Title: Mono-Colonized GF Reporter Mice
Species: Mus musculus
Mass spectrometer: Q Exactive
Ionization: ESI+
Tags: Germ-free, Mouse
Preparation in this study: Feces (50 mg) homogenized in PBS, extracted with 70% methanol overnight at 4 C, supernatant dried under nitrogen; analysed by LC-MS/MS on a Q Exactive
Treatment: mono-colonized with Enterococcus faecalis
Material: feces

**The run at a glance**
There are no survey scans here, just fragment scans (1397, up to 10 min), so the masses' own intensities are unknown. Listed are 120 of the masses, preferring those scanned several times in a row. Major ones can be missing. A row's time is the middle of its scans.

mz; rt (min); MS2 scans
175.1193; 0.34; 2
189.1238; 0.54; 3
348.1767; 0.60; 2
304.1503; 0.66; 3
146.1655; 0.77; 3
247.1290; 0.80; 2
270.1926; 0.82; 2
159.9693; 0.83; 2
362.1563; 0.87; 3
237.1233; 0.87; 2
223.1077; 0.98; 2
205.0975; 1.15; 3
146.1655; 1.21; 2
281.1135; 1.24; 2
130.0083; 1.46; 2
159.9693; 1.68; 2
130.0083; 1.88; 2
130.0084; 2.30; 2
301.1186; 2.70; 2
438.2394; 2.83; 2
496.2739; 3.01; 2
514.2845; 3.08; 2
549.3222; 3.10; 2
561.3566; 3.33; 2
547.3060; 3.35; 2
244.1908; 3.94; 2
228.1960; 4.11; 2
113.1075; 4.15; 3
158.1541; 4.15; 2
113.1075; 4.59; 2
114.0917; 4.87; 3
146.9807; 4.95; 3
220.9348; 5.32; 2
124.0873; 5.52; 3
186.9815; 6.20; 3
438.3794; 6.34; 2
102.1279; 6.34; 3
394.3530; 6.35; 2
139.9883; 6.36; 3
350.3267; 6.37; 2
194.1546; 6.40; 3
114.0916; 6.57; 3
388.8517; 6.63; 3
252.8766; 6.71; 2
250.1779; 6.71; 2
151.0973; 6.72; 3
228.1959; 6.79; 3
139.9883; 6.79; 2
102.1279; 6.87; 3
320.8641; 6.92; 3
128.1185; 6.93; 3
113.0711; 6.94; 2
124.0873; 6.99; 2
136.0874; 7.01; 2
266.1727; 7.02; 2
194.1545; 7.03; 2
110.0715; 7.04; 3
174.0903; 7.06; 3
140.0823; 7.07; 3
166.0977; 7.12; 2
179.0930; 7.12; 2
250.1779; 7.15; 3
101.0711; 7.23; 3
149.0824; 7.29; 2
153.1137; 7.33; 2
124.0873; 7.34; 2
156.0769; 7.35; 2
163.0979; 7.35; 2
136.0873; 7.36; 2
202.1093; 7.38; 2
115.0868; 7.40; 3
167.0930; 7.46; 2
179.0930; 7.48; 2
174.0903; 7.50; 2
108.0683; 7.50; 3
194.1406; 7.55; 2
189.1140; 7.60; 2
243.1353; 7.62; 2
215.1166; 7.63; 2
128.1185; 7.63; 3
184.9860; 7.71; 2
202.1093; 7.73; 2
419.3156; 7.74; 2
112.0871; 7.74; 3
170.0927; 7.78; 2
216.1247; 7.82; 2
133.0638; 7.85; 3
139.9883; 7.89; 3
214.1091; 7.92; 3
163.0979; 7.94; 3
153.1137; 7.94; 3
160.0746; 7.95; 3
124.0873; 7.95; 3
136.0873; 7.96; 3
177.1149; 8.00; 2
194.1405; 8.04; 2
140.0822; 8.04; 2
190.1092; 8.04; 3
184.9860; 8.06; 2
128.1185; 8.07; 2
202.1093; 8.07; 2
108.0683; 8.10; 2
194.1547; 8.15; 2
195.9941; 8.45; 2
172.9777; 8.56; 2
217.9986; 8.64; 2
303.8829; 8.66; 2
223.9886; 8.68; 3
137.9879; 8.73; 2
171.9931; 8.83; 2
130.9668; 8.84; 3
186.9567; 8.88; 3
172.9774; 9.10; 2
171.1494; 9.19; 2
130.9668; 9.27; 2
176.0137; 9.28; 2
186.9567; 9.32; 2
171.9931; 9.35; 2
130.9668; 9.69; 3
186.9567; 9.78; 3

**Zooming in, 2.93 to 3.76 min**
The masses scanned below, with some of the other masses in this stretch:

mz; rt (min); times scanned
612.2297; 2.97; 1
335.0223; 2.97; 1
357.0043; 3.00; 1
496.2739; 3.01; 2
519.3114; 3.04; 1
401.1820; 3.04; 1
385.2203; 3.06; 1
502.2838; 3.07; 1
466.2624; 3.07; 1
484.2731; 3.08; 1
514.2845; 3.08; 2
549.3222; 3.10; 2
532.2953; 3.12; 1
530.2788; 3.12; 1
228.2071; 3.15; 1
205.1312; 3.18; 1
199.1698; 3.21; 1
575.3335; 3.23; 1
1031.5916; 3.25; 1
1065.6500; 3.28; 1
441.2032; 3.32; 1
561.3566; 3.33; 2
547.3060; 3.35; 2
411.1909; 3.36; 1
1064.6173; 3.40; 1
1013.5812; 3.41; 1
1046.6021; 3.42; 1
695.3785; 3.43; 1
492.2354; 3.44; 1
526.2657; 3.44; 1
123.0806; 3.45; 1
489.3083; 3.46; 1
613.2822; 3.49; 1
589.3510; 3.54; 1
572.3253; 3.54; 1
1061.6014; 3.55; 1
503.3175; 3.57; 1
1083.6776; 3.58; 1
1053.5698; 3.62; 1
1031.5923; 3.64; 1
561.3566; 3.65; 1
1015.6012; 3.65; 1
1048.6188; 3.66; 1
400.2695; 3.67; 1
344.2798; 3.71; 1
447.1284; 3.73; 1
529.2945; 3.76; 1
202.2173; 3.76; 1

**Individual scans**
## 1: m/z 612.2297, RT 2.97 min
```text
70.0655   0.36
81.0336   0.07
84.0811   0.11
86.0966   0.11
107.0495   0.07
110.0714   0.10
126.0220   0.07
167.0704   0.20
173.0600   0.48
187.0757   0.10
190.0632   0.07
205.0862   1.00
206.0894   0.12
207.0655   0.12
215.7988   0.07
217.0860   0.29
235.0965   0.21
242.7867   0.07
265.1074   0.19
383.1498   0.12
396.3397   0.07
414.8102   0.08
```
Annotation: The ion is C28H38NO14+. Estimated probability 1.00. Likely class: Lignan glycosides.
Peak formulas, by exact mass:
  81.0336: C5H5O+
  107.0495: C7H7O+
  167.0704: C9H11O3+
  173.0600: C11H9O2+
  187.0757: C12H11O2+
  205.0862: C12H13O3+
  207.0655: C11H11O4+
  217.0860: C13H13O3+
  235.0965: C13H15O4+
  265.1074: C14H17O5+
  383.1498: C22H23O6+

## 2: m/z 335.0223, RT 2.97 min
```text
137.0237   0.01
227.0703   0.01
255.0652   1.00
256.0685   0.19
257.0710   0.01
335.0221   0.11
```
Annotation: Ion C15H11O7S+, likely [M+H]+ of C15H10O7S; structure open. Estimated probability 0.99.
Peak formulas, by exact mass:
  255.0652: C15H11O4+ loss of SO3
  335.0221: C15H11O7S+ precursor
Ranked candidates for C15H10O7S [M+H]+:
  Daidzein 4'-sulfate, O=c1c(-c2ccc(OS(=O)(=O)O)cc2)coc2cc(O)ccc12 0.19
  [3-(4-hydroxyphenyl)-4-oxochromen-7-yl] hydrogen sulfate, O=c1c(-c2ccc(O)cc2)coc2cc(OS(=O)(=O)O)ccc12 0.06
  other 0.75

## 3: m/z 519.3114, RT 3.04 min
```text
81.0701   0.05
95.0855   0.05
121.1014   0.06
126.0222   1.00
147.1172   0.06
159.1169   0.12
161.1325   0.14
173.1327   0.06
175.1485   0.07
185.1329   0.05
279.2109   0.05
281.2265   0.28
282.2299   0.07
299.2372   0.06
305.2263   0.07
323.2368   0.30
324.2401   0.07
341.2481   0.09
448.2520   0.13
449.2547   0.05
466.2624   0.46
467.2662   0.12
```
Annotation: Ion C25H47N2O7S+, likely [M+NH4]+ of C25H43NO7S; structure open. Estimated probability 0.74. Likely class: Steroids and steroid derivatives.
Peak formulas, by exact mass:
  81.0701: C6H9+
  95.0855: C7H11+
  121.1014: C9H13+
  126.0222: C2H8NO3S+
  147.1172: C11H15+
  159.1169: C12H15+
  161.1325: C12H17+
  173.1327: C13H17+
  175.1485: C13H19+
  185.1329: C14H17+
  281.2265: C21H29+
  341.2481: C23H33O2+
  448.2520: C25H38NO4S+
  466.2624: C25H40NO5S+ loss of 2 H2O + NH3
Ranked candidates for C25H43NO7S [M+NH4]+:
  CC(CC(=O)NCCS(=O)(=O)O)C1CCC2C3C(O)C(O)C4CC(O)CCC4(C)C3CCC12C (in silico) 0.10
  CC(CC(=O)NCCS(=O)(=O)O)C1CCC2C3C(O)CC4CC(O)CCC4(C)C3CC(O)C12C 0.08
  other 0.82

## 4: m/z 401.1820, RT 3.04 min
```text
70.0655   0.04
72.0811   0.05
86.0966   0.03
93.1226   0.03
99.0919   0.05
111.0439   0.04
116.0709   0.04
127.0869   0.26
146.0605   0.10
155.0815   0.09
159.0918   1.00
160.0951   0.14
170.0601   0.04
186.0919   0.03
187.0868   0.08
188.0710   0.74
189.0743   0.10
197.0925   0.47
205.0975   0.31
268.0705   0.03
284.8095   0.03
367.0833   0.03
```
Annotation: Ion C20H25N4O5+, likely [M+H]+ of C20H24N4O5; structure open. Estimated probability 0.95. Likely class: Carboxylic acids and derivatives.
Peak formulas, by exact mass:
  70.0655: C4H8N+
  72.0811: C4H10N+
  99.0919: C5H11N2+
  116.0709: C5H10NO2+
  127.0869: C6H11N2O+
  146.0605: C9H8NO+
  155.0815: C7H11N2O2+
  159.0918: C10H11N2+
  187.0868: C11H11N2O+
  188.0710: C11H10NO2+
  197.0925: C9H13N2O3+
  205.0975: C11H13N2O2+ loss of C9H12N2O3
Ranked candidates for C20H24N4O5 [M+H]+:
  CC(C)C1N=C(O)C(CC(=O)NC(Cc2c[nH]c3ccccc23)C(=O)O)N=C1O (in silico) 0.06
  CC=C(NC(=O)C(C)NC(C)=O)C(=O)NC(Cc1c[nH]c2ccccc12)C(=O)O (in silico) 0.04
  other 0.90

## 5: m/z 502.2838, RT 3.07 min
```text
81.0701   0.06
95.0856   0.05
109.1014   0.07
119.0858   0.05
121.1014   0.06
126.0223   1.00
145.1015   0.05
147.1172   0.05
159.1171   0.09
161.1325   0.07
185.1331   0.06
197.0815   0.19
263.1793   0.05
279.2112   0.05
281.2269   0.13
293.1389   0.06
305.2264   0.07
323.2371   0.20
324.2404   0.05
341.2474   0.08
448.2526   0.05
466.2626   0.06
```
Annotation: Appears at about the same time as scan 3, and the two masses fit one molecule, C25H43NO7S, as [M+NH4]+ there and [M+H]+ here. That would make the ion C25H44NO7S+.
Peak formulas, by exact mass:
  81.0701: C6H9+
  95.0856: C7H11+
  109.1014: C8H13+
  119.0858: C9H11+
  121.1014: C9H13+
  126.0223: C2H8NO3S+
  145.1015: C11H13+
  147.1172: C11H15+
  159.1171: C12H15+
  161.1325: C12H17+
  185.1331: C14H17+
  197.0815: C10H13O4+
  263.1793: C20H23+
  293.1389: C16H21O5+
  305.2264: C23H29+
  323.2371: C23H31O+
  341.2474: C23H33O2+
  448.2526: C25H38NO4S+ loss of 3 H2O
  466.2626: C25H40NO5S+ loss of 2 H2O
Ranked candidates for C25H43NO7S [M+H]+:
  CC(CC(=O)NCCS(=O)(=O)O)C1CCC2C3C(O)C(O)C4CC(O)CCC4(C)C3CCC12C (in silico) 0.15
  other 0.85

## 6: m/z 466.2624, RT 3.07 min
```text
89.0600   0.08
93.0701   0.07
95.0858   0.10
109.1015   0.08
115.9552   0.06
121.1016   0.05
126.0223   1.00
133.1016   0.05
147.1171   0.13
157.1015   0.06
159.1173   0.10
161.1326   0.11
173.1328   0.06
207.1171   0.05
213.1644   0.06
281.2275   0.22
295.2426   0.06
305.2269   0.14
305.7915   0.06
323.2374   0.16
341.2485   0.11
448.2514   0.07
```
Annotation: Elutes with scan 3, and the two masses fit one molecule, C25H43NO7S, as [M+NH4]+ there and [M+H-2H2O]+ here. The ion is then C25H40NO5S+.
Peak formulas, by exact mass:
  93.0701: C7H9+
  95.0858: C7H11+
  109.1015: C8H13+
  121.1016: C9H13+
  126.0223: C2H8NO3S+
  133.1016: C10H13+
  147.1171: C11H15+
  157.1015: C12H13+
  159.1173: C12H15+
  161.1326: C12H17+
  173.1328: C13H17+
  207.1171: C16H15+
  213.1644: C16H21+
  281.2275: C21H29+ loss of C4H11NO5S
  295.2426: C22H31+ loss of C3H9NO5S
  305.2269: C23H29+
  323.2374: C23H31O+
  341.2485: C23H33O2+ loss of C2H7NO3S
  448.2514: C25H38NO4S+ loss of H2O

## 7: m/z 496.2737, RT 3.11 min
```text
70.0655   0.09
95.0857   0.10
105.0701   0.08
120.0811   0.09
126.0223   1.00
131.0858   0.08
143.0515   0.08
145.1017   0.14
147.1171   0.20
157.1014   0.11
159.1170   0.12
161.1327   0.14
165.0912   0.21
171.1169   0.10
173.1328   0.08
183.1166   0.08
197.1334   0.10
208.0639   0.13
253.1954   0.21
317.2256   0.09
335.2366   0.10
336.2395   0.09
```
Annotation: The ion is C26H42NO6S+. Estimated probability 0.98.
Peak formulas, by exact mass:
  70.0655: C4H8N+
  95.0857: C7H11+
  105.0701: C8H9+
  120.0811: C8H10N+
  126.0223: C2H8NO3S+
  131.0858: C10H11+
  145.1017: C11H13+
  147.1171: C11H15+
  157.1014: C12H13+
  159.1170: C12H15+
  161.1327: C12H17+
  165.0912: C10H13O2+
  171.1169: C13H15+
  173.1328: C13H17+
  183.1166: C14H15+
  197.1334: C15H17+
  208.0639: C7H14NO4S+
  253.1954: C19H25+
  317.2256: C24H29+
  335.2366: C24H31O+
  336.2395: C16H34NO6+ loss of C10H8S
Ranked candidates:
  CC(C=CC(=O)NCCS(=O)(=O)O)C1CCC2C3C(O)CC4CC(=O)CCC4(C)C3CCC12C as [M+H]+ (in silico) 0.06
  CC(CCC(=O)NCCS(=O)(=O)O)C1CC=C2C3=CCC4CC(O)CCC4(C)C3CC(O)C21C as [M+H]+ (in silico) 0.04
  CC(C=CC(=O)NCCS(=O)(=O)O)C1CCC2C3C(O)C(O)C4CC(O)CCC4(C)C3CCC12C as [M+H-H2O]+ 0.03
  other 0.87

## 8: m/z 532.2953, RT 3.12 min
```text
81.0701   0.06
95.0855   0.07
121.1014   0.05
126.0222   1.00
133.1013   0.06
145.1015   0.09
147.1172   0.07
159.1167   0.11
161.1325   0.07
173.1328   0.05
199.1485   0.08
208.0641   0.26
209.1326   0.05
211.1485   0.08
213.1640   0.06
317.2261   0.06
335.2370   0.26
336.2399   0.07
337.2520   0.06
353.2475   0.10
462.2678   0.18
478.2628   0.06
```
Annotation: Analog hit: taurohyocholic acid | CC(CCC(=O)NCCS(=O)(=O)O)C1CCC2C3C(O)C(O)C4CC(O)CCC4(C)C3CCC12C | [M+H]+ | delta +15.9949 | +O. So [M+H]+ of C26H45NO8S. The formula is firmer than the structure.
Peak formulas, by exact mass:
  81.0701: C6H9+
  95.0855: C7H11+
  121.1014: C9H13+
  126.0222: C2H8NO3S+
  133.1013: C10H13+
  145.1015: C11H13+
  147.1172: C11H15+
  159.1167: C12H15+
  161.1325: C12H17+
  173.1328: C13H17+
  199.1485: C15H19+
  208.0641: C7H14NO4S+
  209.1326: C16H17+
  211.1485: C16H19+
  213.1640: C16H21+
  335.2370: C24H31O+
  337.2520: C24H33O+
  353.2475: C24H33O2+

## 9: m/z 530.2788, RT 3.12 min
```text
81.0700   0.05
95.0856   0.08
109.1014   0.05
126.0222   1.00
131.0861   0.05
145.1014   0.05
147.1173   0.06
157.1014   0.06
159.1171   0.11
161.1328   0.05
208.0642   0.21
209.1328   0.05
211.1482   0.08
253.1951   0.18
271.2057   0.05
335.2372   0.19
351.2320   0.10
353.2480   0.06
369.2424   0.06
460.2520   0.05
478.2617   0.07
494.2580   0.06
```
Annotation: Ion formula probably C26H44NO8S+. Estimated probability 0.63.
Peak formulas, by exact mass:
  81.0700: C6H9+
  95.0856: C7H11+
  109.1014: C8H13+
  126.0222: C2H8NO3S+
  131.0861: C10H11+
  145.1014: C11H13+
  147.1173: C11H15+
  157.1014: C12H13+
  159.1171: C12H15+
  161.1328: C12H17+
  208.0642: C7H14NO4S+
  209.1328: C16H17+
  211.1482: C16H19+
  253.1951: C19H25+
  271.2057: C19H27O+
  335.2372: C24H31O+
  351.2320: C24H31O2+
  353.2480: C24H33O2+
  369.2424: C24H33O3+
  494.2580: C26H40NO6S+ loss of 2 H2O

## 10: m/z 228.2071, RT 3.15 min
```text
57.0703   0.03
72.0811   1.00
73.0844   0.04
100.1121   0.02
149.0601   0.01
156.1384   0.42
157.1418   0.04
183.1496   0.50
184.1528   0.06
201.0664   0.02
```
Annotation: The ion is C12H26N3O+. Estimated probability 0.92.
Peak formulas, by exact mass:
  72.0811: C4H10N+ loss of C8H16N2O
  156.1384: C9H18NO+ loss of C3H8N2
  183.1496: C10H19N2O+ loss of C2H7N

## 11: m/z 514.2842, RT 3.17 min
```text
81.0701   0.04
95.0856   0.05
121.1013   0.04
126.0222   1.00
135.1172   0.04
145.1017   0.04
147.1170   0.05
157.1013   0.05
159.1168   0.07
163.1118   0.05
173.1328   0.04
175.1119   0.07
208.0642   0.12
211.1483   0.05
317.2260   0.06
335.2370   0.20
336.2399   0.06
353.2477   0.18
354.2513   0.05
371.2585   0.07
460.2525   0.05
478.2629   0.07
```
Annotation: Comes out with scan 8, and the two masses fit one molecule, C26H45NO8S, as [M+H]+ there and [M+H-H2O]+ here. The ion is then C26H44NO7S+.
Peak formulas, by exact mass:
  81.0701: C6H9+
  95.0856: C7H11+
  126.0222: C2H8NO3S+
  147.1170: C11H15+
  157.1013: C12H13+
  159.1168: C12H15+
  163.1118: C11H15O+
  173.1328: C13H17+
  175.1119: C12H15O+
  208.0642: C7H14NO4S+
  211.1483: C16H19+
  317.2260: C24H29+
  335.2370: C24H31O+
  353.2477: C24H33O2+
  371.2585: C24H35O3+
  460.2525: C26H38NO4S+ loss of 3 H2O
  478.2629: C26H40NO5S+ loss of 2 H2O
Ranked candidates for C26H43NO7S [M+H]+:
  7-oxo-taurodeoxycholate, CC(CCC(=O)NCCS(=O)(=O)O)C1CCC2C3C(=O)CC4CC(O)CCC4(C)C3CC(O)C12C 0.07
  CC(CCC(=O)NCCS(=O)(=O)O)C1CCC2C3C(=O)C(O)C4CC(O)CCC4(C)C3CCC12C (in silico) 0.06
  other 0.87

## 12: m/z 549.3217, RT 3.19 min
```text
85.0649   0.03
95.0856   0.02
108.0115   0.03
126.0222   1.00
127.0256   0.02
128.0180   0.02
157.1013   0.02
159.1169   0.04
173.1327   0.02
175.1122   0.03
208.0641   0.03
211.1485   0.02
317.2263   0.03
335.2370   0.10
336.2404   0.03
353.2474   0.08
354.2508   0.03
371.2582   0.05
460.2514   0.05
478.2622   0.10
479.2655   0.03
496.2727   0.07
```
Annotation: Elutes with scan 8, and the two masses fit one molecule, C26H45NO8S, as [M+H]+ there and [M+NH4]+ here. The ion is then C26H49N2O8S+.
Peak formulas, by exact mass:
  85.0649: C5H9O+
  95.0856: C7H11+
  108.0115: C2H6NO2S+
  126.0222: C2H8NO3S+
  157.1013: C12H13+
  159.1169: C12H15+
  173.1327: C13H17+
  175.1122: C12H15O+
  208.0641: C7H14NO4S+
  211.1485: C16H19+
  371.2582: C24H35O3+

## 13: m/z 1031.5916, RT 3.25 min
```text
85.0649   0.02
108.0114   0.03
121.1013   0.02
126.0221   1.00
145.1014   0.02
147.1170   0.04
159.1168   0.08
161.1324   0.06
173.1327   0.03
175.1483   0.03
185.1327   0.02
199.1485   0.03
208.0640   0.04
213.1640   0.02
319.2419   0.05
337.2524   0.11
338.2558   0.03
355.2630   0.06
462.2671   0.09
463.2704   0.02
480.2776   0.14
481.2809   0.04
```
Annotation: The ion is C52H91N2O14S2+. Estimated probability 1.00. Likely class: Steroids and steroid derivatives.
Peak formulas, by exact mass:
  126.0221: C2H8NO3S+
  147.1170: C11H15+
  159.1168: C12H15+
  161.1324: C12H17+
  208.0640: C7H14NO4S+
  355.2630: C24H35O2+
  462.2671: C26H40NO4S+

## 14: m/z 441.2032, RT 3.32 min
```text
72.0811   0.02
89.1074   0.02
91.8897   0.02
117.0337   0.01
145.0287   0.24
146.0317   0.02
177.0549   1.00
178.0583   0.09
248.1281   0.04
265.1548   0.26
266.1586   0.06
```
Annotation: Putatively Diferuloyl putrescine (C24H28N2O6, [M+H]+): COc1cc(C=CC(=O)NCCCCNC(=O)C=Cc2ccc(O)c(OC)c2)ccc1O.
Peak formulas, by exact mass:
  117.0337: C8H5O+
  145.0287: C9H5O2+
  177.0549: C10H9O3+ feruloyl acylium
  248.1281: C14H18NO3+ loss of C10H11NO3
  265.1548: C14H21N2O3+ loss of C10H8O3

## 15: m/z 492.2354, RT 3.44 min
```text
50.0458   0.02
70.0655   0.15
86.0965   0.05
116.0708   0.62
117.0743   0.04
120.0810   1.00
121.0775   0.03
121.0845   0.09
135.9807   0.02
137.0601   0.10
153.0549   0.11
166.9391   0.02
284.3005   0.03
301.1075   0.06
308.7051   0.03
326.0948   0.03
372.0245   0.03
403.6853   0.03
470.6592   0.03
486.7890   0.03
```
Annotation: Ion C24H34N3O8+, likely [M+H]+ of C24H33N3O8; structure open. Estimated probability 0.96.
Peak formulas, by exact mass:
  70.0655: C4H8N+
  86.0965: C5H12N+
  116.0708: C5H10NO2+
  120.0810: C8H10N+
  137.0601: C8H9O2+
  153.0549: C8H9O3+
  301.1075: C17H17O5+ loss of C7H17N3O3

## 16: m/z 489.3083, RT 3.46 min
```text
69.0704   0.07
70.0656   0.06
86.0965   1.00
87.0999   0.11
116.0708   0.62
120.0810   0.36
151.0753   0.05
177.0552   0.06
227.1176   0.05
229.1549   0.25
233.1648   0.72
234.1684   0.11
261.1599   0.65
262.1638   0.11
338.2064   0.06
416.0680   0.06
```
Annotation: Ion C26H41N4O5+, likely [M+H]+ of C26H40N4O5; structure open. Estimated probability 0.98.
Peak formulas, by exact mass:
  69.0704: C5H9+
  70.0656: C4H8N+
  86.0965: C5H12N+
  116.0708: C5H10NO2+
  120.0810: C8H10N+
  151.0753: C9H11O2+
  177.0552: C10H9O3+
  227.1176: C14H15N2O+
  229.1549: C11H21N2O3+
  233.1648: C14H21N2O+
  261.1599: C15H21N2O2+
  338.2064: C17H28N3O4+ loss of C9H13NO
Ranked candidates for C26H40N4O5 [M+H]+:
  CCC(C)C(N)C(=O)NC(Cc1ccccc1)C(=O)NC(C(=O)N1CCCC1C(=O)O)C(C)CC (in silico) 0.09
  CCC(C)C(N)C(=O)NC(Cc1ccccc1)C(=O)NC(CC(C)C)C(=O)N1CCCC1C(=O)O (in silico) 0.03
  CCC(C)C(NC(=O)C(Cc1ccccc1)NC(=O)C(N)CC(C)C)C(=O)N1CCCC1C(=O)O (in silico) 0.03
  other 0.85

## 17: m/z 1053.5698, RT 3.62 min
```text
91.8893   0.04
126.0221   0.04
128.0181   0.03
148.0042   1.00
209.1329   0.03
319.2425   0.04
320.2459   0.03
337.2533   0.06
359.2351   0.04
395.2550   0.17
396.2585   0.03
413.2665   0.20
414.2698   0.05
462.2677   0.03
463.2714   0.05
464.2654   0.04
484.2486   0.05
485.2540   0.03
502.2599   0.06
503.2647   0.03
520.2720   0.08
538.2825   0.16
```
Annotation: The ion is C52H90N2NaO14S2+. Estimated probability 1.00.
Peak formulas, by exact mass:
  126.0221: C2H8NO3S+

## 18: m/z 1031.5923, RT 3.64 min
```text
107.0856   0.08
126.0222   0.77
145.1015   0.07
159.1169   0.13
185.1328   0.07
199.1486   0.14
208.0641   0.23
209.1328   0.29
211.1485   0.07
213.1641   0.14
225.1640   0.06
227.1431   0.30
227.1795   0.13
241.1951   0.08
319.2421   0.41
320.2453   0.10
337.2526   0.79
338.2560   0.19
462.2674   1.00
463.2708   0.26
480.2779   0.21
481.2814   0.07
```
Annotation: The ion is C52H91N2O14S2+. Estimated probability 1.00.
Peak formulas, by exact mass:
  107.0856: C8H11+
  126.0222: C2H8NO3S+
  145.1015: C11H13+
  159.1169: C12H15+
  185.1328: C14H17+
  199.1486: C15H19+
  208.0641: C7H14NO4S+
  211.1485: C16H19+
  213.1641: C16H21+
  225.1640: C17H21+
  227.1431: C16H19O+
  227.1795: C17H23+
  241.1951: C18H25+
  462.2674: C26H40NO4S+

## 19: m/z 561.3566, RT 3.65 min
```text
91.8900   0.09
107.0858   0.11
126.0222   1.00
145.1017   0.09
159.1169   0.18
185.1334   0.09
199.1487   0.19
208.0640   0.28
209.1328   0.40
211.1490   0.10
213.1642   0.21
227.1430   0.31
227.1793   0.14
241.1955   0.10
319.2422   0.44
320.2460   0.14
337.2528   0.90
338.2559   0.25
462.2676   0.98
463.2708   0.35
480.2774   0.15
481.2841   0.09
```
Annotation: Ion C28H53N2O7S+, likely [M+NH4]+ of C28H49NO7S; structure open. Estimated probability 0.75.
Peak formulas, by exact mass:
  107.0858: C8H11+
  126.0222: C2H8NO3S+
  145.1017: C11H13+
  159.1169: C12H15+
  185.1334: C14H17+
  199.1487: C15H19+
  208.0640: C7H14NO4S+
  211.1490: C16H19+
  213.1642: C16H21+
  227.1430: C16H19O+
  227.1793: C17H23+
  241.1955: C18H25+
  319.2422: C16H35N2O2S+
  337.2528: C16H37N2O3S+
  462.2676: C26H40NO4S+
  480.2774: C26H42NO5S+

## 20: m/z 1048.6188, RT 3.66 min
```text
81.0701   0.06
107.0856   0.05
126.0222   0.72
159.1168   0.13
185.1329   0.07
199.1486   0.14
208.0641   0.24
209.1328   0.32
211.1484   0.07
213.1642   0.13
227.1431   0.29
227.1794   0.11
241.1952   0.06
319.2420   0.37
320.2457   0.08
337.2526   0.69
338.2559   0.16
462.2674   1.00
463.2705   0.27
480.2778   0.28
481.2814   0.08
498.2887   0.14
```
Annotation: [2M+NH4]+ of C26H45NO7S; probably Taurocholic acid, CC(CCC(=O)NCCS(=O)(=O)O)C1CCC2C3C(O)CC4CC(O)CCC4(C)C3CC(O)C12C or a near isomer. Another ion of the same compound would help confirm this. Estimated probability 0.75.
Peak formulas, by exact mass:
  81.0701: C6H9+
  107.0856: C8H11+
  126.0222: C2H8NO3S+
  159.1168: C12H15+
  185.1329: C14H17+
  199.1486: C15H19+
  208.0641: C7H14NO4S+
  211.1484: C16H19+
  213.1642: C16H21+
  227.1431: C16H19O+
  227.1794: C17H23+
  241.1952: C18H25+

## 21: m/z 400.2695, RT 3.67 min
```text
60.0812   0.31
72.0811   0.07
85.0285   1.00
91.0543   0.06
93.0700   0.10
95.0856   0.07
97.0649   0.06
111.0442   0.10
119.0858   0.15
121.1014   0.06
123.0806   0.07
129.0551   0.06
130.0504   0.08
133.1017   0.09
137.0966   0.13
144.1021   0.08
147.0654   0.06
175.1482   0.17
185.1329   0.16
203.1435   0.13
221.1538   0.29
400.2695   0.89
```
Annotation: acylcarnitine; CAR 14:2;O2; C21H37NO6; [M+H]+.
Peak formulas, by exact mass:
  60.0812: C3H10N+
  72.0811: C4H10N+
  85.0285: C4H5O2+
  91.0543: C7H7+
  93.0700: C7H9+
  95.0856: C7H11+
  97.0649: C6H9O+
  111.0442: C6H7O2+
  119.0858: C9H11+
  121.1014: C9H13+
  123.0806: C8H11O+
  129.0551: C6H9O3+
  130.0504: C5H8NO3+
  133.1017: C10H13+
  137.0966: C9H13O+
  144.1021: C7H14NO2+
  147.0654: C6H11O4+
  175.1482: C13H19+
  185.1329: C14H17+
  203.1435: C14H19O+
  221.1538: C14H21O2+ loss of C7H17NO4
  400.2695: C21H38NO6+ precursor

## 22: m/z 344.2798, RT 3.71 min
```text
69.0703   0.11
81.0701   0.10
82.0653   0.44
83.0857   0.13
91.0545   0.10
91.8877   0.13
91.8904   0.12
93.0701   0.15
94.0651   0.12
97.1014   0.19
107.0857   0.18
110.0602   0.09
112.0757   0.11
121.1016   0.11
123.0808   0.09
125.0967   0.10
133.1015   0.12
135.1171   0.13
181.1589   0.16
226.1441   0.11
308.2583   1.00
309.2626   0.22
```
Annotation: The ion is C19H38NO4+. Estimated probability 0.98.
Peak formulas, by exact mass:
  69.0703: C5H9+
  81.0701: C6H9+
  82.0653: C5H8N+
  83.0857: C6H11+
  91.0545: C7H7+
  93.0701: C7H9+
  94.0651: C6H8N+
  97.1014: C7H13+
  107.0857: C8H11+
  110.0602: C6H8NO+
  112.0757: C6H10NO+
  121.1016: C9H13+
  123.0808: C8H11O+
  125.0967: C8H13O+
  133.1015: C10H13+
  135.1171: C10H15+
  181.1589: C12H21O+ loss of C7H17NO3
  308.2583: C19H34NO2+ loss of 2 H2O

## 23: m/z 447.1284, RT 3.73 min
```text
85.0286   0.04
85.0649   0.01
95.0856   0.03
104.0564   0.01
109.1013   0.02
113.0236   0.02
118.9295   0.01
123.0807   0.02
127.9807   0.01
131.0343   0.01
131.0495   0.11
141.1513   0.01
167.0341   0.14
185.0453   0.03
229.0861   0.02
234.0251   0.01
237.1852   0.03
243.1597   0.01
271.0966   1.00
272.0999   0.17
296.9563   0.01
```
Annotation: Ion C22H23O10+, likely [M+H]+ of C22H22O10; structure open. Estimated probability 0.98. Likely class: Flavonoids.
Peak formulas, by exact mass:
  85.0286: C4H5O2+
  131.0495: C9H7O+
  167.0341: C8H7O4+
  271.0966: C16H15O4+ loss of C6H8O6

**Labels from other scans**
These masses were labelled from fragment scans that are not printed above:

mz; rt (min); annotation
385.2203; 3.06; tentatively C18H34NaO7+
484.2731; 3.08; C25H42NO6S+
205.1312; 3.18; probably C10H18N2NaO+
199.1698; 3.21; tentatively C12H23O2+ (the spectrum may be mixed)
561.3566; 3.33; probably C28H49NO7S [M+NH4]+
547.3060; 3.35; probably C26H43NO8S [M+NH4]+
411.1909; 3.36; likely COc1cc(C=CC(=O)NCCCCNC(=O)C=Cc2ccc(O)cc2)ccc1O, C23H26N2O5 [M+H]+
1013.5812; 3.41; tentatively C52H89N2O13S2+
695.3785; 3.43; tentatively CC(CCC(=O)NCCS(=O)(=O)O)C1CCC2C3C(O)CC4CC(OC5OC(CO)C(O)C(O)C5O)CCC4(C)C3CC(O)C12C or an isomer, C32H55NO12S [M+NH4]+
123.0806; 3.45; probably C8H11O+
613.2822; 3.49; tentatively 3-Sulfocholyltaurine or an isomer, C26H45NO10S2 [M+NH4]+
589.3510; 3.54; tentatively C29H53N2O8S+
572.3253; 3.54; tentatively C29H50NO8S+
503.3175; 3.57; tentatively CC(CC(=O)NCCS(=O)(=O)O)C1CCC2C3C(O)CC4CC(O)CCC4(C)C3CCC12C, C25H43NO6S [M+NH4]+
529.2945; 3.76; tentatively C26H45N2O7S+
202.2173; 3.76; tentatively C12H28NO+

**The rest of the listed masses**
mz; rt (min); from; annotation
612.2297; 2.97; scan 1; C28H38NO14+
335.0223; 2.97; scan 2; probably C15H10O7S [M+H]+
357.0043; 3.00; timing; probably [M+Na]+ of the molecule that gives 335.0223 (C15H10O7S)
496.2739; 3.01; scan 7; C26H42NO6S+
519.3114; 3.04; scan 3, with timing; probably [M+NH4]+ of the molecule that gives 502.2838 (C25H43NO7S)
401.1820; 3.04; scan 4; probably C20H24N4O5 [M+H]+
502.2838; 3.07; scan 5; probably C25H43NO7S [M+H]+
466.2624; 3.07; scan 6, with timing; probably [M+H-2H2O]+ of the molecule that gives 502.2838 (C25H43NO7S)
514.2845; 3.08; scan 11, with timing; probably [M+H-H2O]+ of the molecule that gives 532.2953 (C26H45NO8S)
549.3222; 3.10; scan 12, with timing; probably [M+NH4]+ of the molecule that gives 532.2953 (C26H45NO8S)
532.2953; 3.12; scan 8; probably C26H45NO8S [M+H]+
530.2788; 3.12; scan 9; tentatively C26H44NO8S+
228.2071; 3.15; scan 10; C12H26N3O+
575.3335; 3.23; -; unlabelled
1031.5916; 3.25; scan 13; C52H91N2O14S2+
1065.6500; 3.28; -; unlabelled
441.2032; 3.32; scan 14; putatively Diferuloyl putrescine, C24H28N2O6 [M+H]+
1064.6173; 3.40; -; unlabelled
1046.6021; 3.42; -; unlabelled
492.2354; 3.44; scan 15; probably C24H33N3O8 [M+H]+
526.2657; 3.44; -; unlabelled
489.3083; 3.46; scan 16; probably C26H40N4O5 [M+H]+
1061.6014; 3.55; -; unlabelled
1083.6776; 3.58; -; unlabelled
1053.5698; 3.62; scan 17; C52H90N2NaO14S2+
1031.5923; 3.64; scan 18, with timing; probably [2M+H]+ of the molecule that gives 1048.6188 (likely Taurocholic acid or an isomer)
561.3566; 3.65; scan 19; probably C28H49NO7S [M+NH4]+
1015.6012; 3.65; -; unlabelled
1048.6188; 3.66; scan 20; likely Taurocholic acid or an isomer, C26H45NO7S [2M+NH4]+
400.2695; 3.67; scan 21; CAR 14:2;O2, C21H37NO6 [M+H]+
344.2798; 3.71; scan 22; C19H38NO4+
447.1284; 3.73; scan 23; probably C22H22O10 [M+H]+

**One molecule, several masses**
- At 2.97 min, 2 masses probably come from one molecule, C15H10O7S: 335.0223 [M+H]+ and 357.0043 [M+Na]+.
- At 3.07 min, 3 masses probably come from one molecule, C25H43NO7S: 502.2838 [M+H]+, 519.3114 [M+NH4]+ and 466.2624 [M+H-2H2O]+.
- At 3.12 min, 3 masses probably come from one molecule, C26H45NO8S: 532.2953 [M+H]+, 549.3222 [M+NH4]+ and 514.2845 [M+H-H2O]+.
- At 3.66 min, 2 masses probably come from one molecule, likely Taurocholic acid or an isomer (C26H45NO7S): 1048.6188 [2M+NH4]+ and 1031.5923 [2M+H]+.